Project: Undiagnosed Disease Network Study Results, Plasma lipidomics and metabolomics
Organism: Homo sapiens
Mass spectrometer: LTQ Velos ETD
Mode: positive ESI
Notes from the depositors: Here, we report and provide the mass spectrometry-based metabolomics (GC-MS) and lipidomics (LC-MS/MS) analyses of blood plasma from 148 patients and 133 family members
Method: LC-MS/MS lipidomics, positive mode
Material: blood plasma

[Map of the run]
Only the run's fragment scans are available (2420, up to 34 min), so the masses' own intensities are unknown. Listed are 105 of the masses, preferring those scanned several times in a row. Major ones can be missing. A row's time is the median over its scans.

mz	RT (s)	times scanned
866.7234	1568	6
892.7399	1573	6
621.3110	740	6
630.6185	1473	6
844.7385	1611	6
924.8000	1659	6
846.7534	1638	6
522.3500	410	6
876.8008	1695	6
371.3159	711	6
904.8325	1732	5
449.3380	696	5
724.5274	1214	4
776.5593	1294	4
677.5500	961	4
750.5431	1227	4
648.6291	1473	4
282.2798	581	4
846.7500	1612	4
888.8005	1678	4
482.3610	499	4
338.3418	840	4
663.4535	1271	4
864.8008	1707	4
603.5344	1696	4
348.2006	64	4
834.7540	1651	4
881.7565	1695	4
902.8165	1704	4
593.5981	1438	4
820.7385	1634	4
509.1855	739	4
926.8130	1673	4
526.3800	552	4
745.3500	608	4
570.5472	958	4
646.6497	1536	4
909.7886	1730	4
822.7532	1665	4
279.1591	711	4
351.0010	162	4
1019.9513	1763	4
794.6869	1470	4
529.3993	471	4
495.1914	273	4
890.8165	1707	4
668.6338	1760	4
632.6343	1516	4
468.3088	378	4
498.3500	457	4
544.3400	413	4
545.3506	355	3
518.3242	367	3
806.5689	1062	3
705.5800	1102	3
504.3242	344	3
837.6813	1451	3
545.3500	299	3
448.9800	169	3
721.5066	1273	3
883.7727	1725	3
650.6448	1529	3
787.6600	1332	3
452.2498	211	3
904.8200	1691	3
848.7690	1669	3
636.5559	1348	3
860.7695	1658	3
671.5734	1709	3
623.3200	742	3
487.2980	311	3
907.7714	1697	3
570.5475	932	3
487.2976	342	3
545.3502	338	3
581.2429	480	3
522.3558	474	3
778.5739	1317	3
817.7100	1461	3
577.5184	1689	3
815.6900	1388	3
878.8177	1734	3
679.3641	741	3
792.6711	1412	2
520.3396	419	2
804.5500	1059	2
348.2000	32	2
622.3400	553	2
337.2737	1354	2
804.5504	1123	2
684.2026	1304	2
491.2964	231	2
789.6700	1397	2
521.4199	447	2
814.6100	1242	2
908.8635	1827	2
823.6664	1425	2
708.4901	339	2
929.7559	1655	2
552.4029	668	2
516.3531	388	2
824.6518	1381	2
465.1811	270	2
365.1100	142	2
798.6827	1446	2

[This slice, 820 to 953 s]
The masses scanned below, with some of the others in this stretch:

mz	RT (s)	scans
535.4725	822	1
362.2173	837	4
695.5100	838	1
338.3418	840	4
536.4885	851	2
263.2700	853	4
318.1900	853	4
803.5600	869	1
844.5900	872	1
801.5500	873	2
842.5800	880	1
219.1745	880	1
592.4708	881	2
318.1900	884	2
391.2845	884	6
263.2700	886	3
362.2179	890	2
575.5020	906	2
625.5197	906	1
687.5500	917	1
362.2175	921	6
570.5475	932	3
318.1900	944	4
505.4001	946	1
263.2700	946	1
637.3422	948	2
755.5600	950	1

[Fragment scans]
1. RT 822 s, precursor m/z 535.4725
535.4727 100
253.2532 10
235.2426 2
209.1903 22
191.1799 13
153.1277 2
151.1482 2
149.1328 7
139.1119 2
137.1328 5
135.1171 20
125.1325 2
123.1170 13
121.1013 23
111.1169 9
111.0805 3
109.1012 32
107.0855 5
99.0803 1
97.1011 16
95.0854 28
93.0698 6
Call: The ion is C34H63O4+. (p = 0.95).
Peak assignments: m/z 535.4727 C34H63O4+ precursor; m/z 253.2532 C17H33O+; m/z 235.2426 C17H31+; m/z 209.1903 C14H25O+; m/z 191.1799 C14H23+; m/z 153.1277 C10H17O+; m/z 151.1482 C11H19+; m/z 149.1328 C11H17+; m/z 139.1119 C9H15O+; m/z 137.1328 C10H17+; m/z 135.1171 C10H15+; m/z 125.1325 C9H17+; m/z 123.1170 C9H15+; m/z 121.1013 C9H13+; m/z 111.1169 C8H15+; m/z 111.0805 C7H11O+; m/z 109.1012 C8H13+; m/z 107.0855 C8H11+; m/z 99.0803 C6H11O+; m/z 97.1011 C7H13+; m/z 95.0854 C7H11+; m/z 93.0698 C7H9+

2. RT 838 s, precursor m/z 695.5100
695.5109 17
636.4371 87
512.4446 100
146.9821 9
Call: Likely formula C37H73N2O6P ([M+Na]+, ion C37H73N2NaO6P+). (p = 0.99).
Peak assignments: m/z 695.5109 C37H73N2NaO6P+ precursor; m/z 636.4371 C34H64NNaO6P+; m/z 146.9821 C2H5NaO4P+

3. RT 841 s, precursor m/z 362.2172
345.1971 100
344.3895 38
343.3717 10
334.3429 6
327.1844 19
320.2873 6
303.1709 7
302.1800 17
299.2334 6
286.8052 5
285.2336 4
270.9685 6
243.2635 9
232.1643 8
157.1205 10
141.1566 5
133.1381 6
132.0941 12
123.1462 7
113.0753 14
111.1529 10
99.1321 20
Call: The ion is C17H32NO7+. This scan alone may not settle the call.

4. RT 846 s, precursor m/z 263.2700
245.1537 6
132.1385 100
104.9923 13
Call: Best ion formula, uncertain: C14H35N2O2+. (p = 0.74).
Peak assignments: m/z 132.1385 C7H18NO+

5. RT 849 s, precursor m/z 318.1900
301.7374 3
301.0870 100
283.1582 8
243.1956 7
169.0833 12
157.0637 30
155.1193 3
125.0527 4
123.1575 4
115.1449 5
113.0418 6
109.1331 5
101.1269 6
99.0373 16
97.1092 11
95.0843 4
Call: The ion is C15H28NO6+. This scan alone may not settle the call. Much of the strong signal is not assigned to this ion.

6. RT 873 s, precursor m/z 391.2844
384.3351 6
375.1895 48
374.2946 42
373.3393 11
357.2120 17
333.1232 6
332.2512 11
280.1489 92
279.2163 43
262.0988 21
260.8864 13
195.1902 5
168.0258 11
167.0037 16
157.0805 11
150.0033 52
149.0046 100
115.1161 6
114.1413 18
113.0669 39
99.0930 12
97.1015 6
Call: Best ion formula, uncertain: C24H39O4+. This scan alone may not settle the call. Much of the strong signal is not assigned to this ion.

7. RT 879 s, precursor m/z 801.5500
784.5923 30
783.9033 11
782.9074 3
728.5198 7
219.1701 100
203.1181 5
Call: [M+NH4]+ of C48H69N3O6; best candidate, uncertain: Irganox 3114, CC(C)(C)c1cc(Cn2c(=O)n(Cc3cc(C(C)(C)C)c(O)c(C(C)(C)C)c3)c(=O)n(Cc3cc(C(C)(C)C)c(O)c(C(C)(C)C)c3)c2=O)cc(C(C)(C)C)c1O. This scan alone may not settle the call. (p = 0.61).
Peak assignments: m/z 219.1701 C10H23N2O3+; m/z 203.1181 C12H15N2O+
Chance of each structure for C48H69N3O6 [M+NH4]+: Irganox 3114, CC(C)(C)c1cc(Cn2c(=O)n(Cc3cc(C(C)(C)C)c(O)c(C(C)(C)C)c3)c(=O)n(Cc3cc(C(C)(C)C)c(O)c(C(C)(C)C)c3)c2=O)cc(C(C)(C)C)c1O 0.61; not listed 0.39

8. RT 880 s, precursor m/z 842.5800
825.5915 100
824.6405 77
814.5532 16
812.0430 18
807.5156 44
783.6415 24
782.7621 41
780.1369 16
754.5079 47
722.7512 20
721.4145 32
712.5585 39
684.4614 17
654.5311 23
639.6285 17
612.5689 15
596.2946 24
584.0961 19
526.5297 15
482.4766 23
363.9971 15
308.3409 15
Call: Best ion formula, uncertain: C50H76N5O6+. This ion alone may not settle the call.

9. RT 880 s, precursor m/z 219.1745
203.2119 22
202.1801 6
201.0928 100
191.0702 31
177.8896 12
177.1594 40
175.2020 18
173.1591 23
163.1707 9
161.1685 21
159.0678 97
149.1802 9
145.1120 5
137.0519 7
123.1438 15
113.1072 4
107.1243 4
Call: Best ion formula, uncertain: C15H23O+. This scan alone may not settle the call. Much of the strong signal is not assigned to this ion.

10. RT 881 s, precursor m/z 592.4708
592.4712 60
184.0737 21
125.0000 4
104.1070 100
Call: Lipid LPC O-24:1 (C32H66NO6P, [M+H]+); chains and positions are not fixed. (p = 0.94).
Peak assignments: m/z 592.4712 C32H67NO6P+ precursor; m/z 184.0737 C5H15NO4P+; m/z 104.1070 C5H14NO+

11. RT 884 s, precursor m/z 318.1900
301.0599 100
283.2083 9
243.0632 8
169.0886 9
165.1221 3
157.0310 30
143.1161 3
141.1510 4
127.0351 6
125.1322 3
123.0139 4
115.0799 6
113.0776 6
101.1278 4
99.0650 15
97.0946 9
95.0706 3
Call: The ion is C15H28NO6+. This scan alone may not settle the call. Much of the strong signal is not assigned to this ion.

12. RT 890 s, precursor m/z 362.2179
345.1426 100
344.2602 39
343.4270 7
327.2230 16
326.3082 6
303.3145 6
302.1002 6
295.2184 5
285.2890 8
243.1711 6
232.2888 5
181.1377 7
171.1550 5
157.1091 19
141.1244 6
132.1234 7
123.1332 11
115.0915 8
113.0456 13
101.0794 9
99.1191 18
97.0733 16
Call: The ion is C17H32NO7+. This scan alone may not settle the call.

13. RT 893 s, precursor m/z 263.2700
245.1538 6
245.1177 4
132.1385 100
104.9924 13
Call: Best ion formula, uncertain: C14H35N2O2+. (p = 0.74).
Peak assignments: m/z 132.1385 C7H18NO+

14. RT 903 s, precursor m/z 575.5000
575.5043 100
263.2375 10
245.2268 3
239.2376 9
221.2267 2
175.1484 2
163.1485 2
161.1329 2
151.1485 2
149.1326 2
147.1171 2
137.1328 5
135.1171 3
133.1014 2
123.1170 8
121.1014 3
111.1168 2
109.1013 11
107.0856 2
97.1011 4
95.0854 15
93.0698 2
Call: Likely formula C37H68O5 ([M+H-H2O]+, ion C37H67O4+). (p = 0.95).
Peak assignments: m/z 575.5043 C37H67O4+ precursor; m/z 263.2375 C18H31O+; m/z 245.2268 C18H29+; m/z 239.2376 C16H31O+; m/z 221.2267 C16H29+; m/z 175.1484 C13H19+; m/z 163.1485 C12H19+; m/z 161.1329 C12H17+; m/z 151.1485 C11H19+; m/z 149.1326 C11H17+; m/z 147.1171 C11H15+; m/z 137.1328 C10H17+; m/z 135.1171 C10H15+; m/z 133.1014 C10H13+; m/z 123.1170 C9H15+; m/z 121.1014 C9H13+; m/z 111.1168 C8H15+; m/z 109.1013 C8H13+; m/z 107.0856 C8H11+; m/z 97.1011 C7H13+; m/z 95.0854 C7H11+; m/z 93.0698 C7H9+

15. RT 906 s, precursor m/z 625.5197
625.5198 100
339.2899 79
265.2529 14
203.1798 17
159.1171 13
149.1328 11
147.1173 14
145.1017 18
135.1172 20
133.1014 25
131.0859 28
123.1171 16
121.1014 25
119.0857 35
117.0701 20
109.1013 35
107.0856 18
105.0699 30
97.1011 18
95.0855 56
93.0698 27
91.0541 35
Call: Likely formula C41H70O5 ([M+H-H2O]+, ion C41H69O4+). (p = 0.98). Likely class: Glycerolipids.
Peak assignments: m/z 625.5198 C41H69O4+ precursor; m/z 339.2899 C21H39O3+; m/z 265.2529 C18H33O+; m/z 203.1798 C15H23+; m/z 159.1171 C12H15+; m/z 149.1328 C11H17+; m/z 147.1173 C11H15+; m/z 145.1017 C11H13+; m/z 135.1172 C10H15+; m/z 133.1014 C10H13+; m/z 131.0859 C10H11+; m/z 123.1171 C9H15+; m/z 121.1014 C9H13+; m/z 119.0857 C9H11+; m/z 117.0701 C9H9+; m/z 109.1013 C8H13+; m/z 107.0856 C8H11+; m/z 105.0699 C8H9+; m/z 97.1011 C7H13+; m/z 95.0855 C7H11+; m/z 93.0698 C7H9+; m/z 91.0541 C7H7+

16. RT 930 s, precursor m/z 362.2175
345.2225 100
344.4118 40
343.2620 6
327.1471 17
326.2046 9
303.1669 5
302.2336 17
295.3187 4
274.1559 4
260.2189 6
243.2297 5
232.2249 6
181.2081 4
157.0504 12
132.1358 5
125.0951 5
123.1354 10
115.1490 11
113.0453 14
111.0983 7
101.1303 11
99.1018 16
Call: The ion is C17H32NO7+. This scan alone may not settle the call.

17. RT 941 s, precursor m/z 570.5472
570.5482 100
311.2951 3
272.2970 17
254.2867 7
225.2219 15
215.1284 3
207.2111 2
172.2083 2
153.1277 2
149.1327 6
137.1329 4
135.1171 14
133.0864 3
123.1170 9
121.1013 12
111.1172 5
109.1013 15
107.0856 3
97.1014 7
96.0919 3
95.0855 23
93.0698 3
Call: Fragments with one fitting formula: 153.1277 C10H17O+, 149.1327 C11H17+, 137.1329 C10H17+, 135.1171 C10H15+, 133.0864 C6H13O3+, 123.1170 C9H15+, 121.1013 C9H13+, 111.1172 C8H15+, 109.1013 C8H13+, 107.0856 C8H11+, 97.1014 C7H13+, 95.0855 C7H11+, 93.0698 C7H9+. No formula scored well. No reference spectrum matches.

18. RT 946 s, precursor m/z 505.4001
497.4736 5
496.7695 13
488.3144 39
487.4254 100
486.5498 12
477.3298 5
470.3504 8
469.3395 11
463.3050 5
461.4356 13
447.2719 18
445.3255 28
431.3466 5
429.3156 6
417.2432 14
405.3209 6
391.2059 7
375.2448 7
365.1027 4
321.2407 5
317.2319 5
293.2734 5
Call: Best ion formula, uncertain: C30H53N2O4+. This scan alone may not settle the call.

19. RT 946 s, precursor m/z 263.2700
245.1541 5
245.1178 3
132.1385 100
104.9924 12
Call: Best ion formula, uncertain: C14H35N2O2+. (p = 0.74).
Peak assignments: m/z 132.1385 C7H18NO+

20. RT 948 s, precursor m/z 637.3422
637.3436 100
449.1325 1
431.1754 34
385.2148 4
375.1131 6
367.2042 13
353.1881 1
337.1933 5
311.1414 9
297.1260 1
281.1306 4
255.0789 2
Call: Formula candidates: C34H55O7P2+, score 0.52. The first would be C34H54O7P2 as [M+H]+. Under C34H55O7P2+: fragments: 431.1754 C20H33O6P2+, 375.1131 C16H25O6P2+, 367.2042 C20H32O4P+, 337.1933 C19H30O3P+, 311.1414 C16H24O4P+, 281.1306 C15H22O3P+, 255.0789 C12H16O4P+. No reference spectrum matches.

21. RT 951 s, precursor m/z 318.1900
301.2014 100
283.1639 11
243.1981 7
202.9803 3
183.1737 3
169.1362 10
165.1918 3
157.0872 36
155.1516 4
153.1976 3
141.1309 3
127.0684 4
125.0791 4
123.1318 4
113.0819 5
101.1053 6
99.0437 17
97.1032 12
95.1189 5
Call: The ion is C15H28NO6+. This scan alone may not settle the call. Much of the strong signal is not assigned to this ion.

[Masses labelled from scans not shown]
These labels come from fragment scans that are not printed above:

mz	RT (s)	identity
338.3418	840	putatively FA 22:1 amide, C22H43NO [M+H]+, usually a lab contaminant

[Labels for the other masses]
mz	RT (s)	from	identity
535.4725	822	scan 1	C34H63O4+
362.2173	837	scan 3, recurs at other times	probably C17H32NO7+ (perhaps background, or a peak's tail)
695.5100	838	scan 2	probably C37H73N2O6P [M+Na]+
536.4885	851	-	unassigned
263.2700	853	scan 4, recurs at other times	tentatively C14H35N2O2+ (perhaps background, or a peak's tail)
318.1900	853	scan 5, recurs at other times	probably C15H28NO6+ (the spectrum may be mixed) (perhaps background, or a peak's tail)
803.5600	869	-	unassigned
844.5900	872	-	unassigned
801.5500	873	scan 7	tentatively Irganox 3114, C48H69N3O6 [M+NH4]+, usually a lab contaminant
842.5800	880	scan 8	tentatively C50H76N5O6+
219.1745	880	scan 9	tentatively C15H23O+ (the spectrum may be mixed)
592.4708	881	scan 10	LPC O-24:1, C32H66NO6P [M+H]+
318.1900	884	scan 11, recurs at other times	probably C15H28NO6+ (the spectrum may be mixed) (perhaps background, or a peak's tail)
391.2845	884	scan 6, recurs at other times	tentatively C24H39O4+ (the spectrum may be mixed) (perhaps background, or a peak's tail)
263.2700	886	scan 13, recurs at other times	tentatively C14H35N2O2+ (perhaps background, or a peak's tail)
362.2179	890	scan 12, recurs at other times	probably C17H32NO7+ (perhaps background, or a peak's tail)
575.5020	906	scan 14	probably C37H68O5 [M+H-H2O]+
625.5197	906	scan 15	probably C41H70O5 [M+H-H2O]+
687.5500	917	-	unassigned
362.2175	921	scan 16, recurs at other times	probably C17H32NO7+ (perhaps background, or a peak's tail)
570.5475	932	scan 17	unassigned
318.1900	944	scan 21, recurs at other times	probably C15H28NO6+ (the spectrum may be mixed) (perhaps background, or a peak's tail)
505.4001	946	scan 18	tentatively C30H53N2O4+
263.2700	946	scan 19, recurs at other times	tentatively C14H35N2O2+ (perhaps background, or a peak's tail)
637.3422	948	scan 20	unassigned
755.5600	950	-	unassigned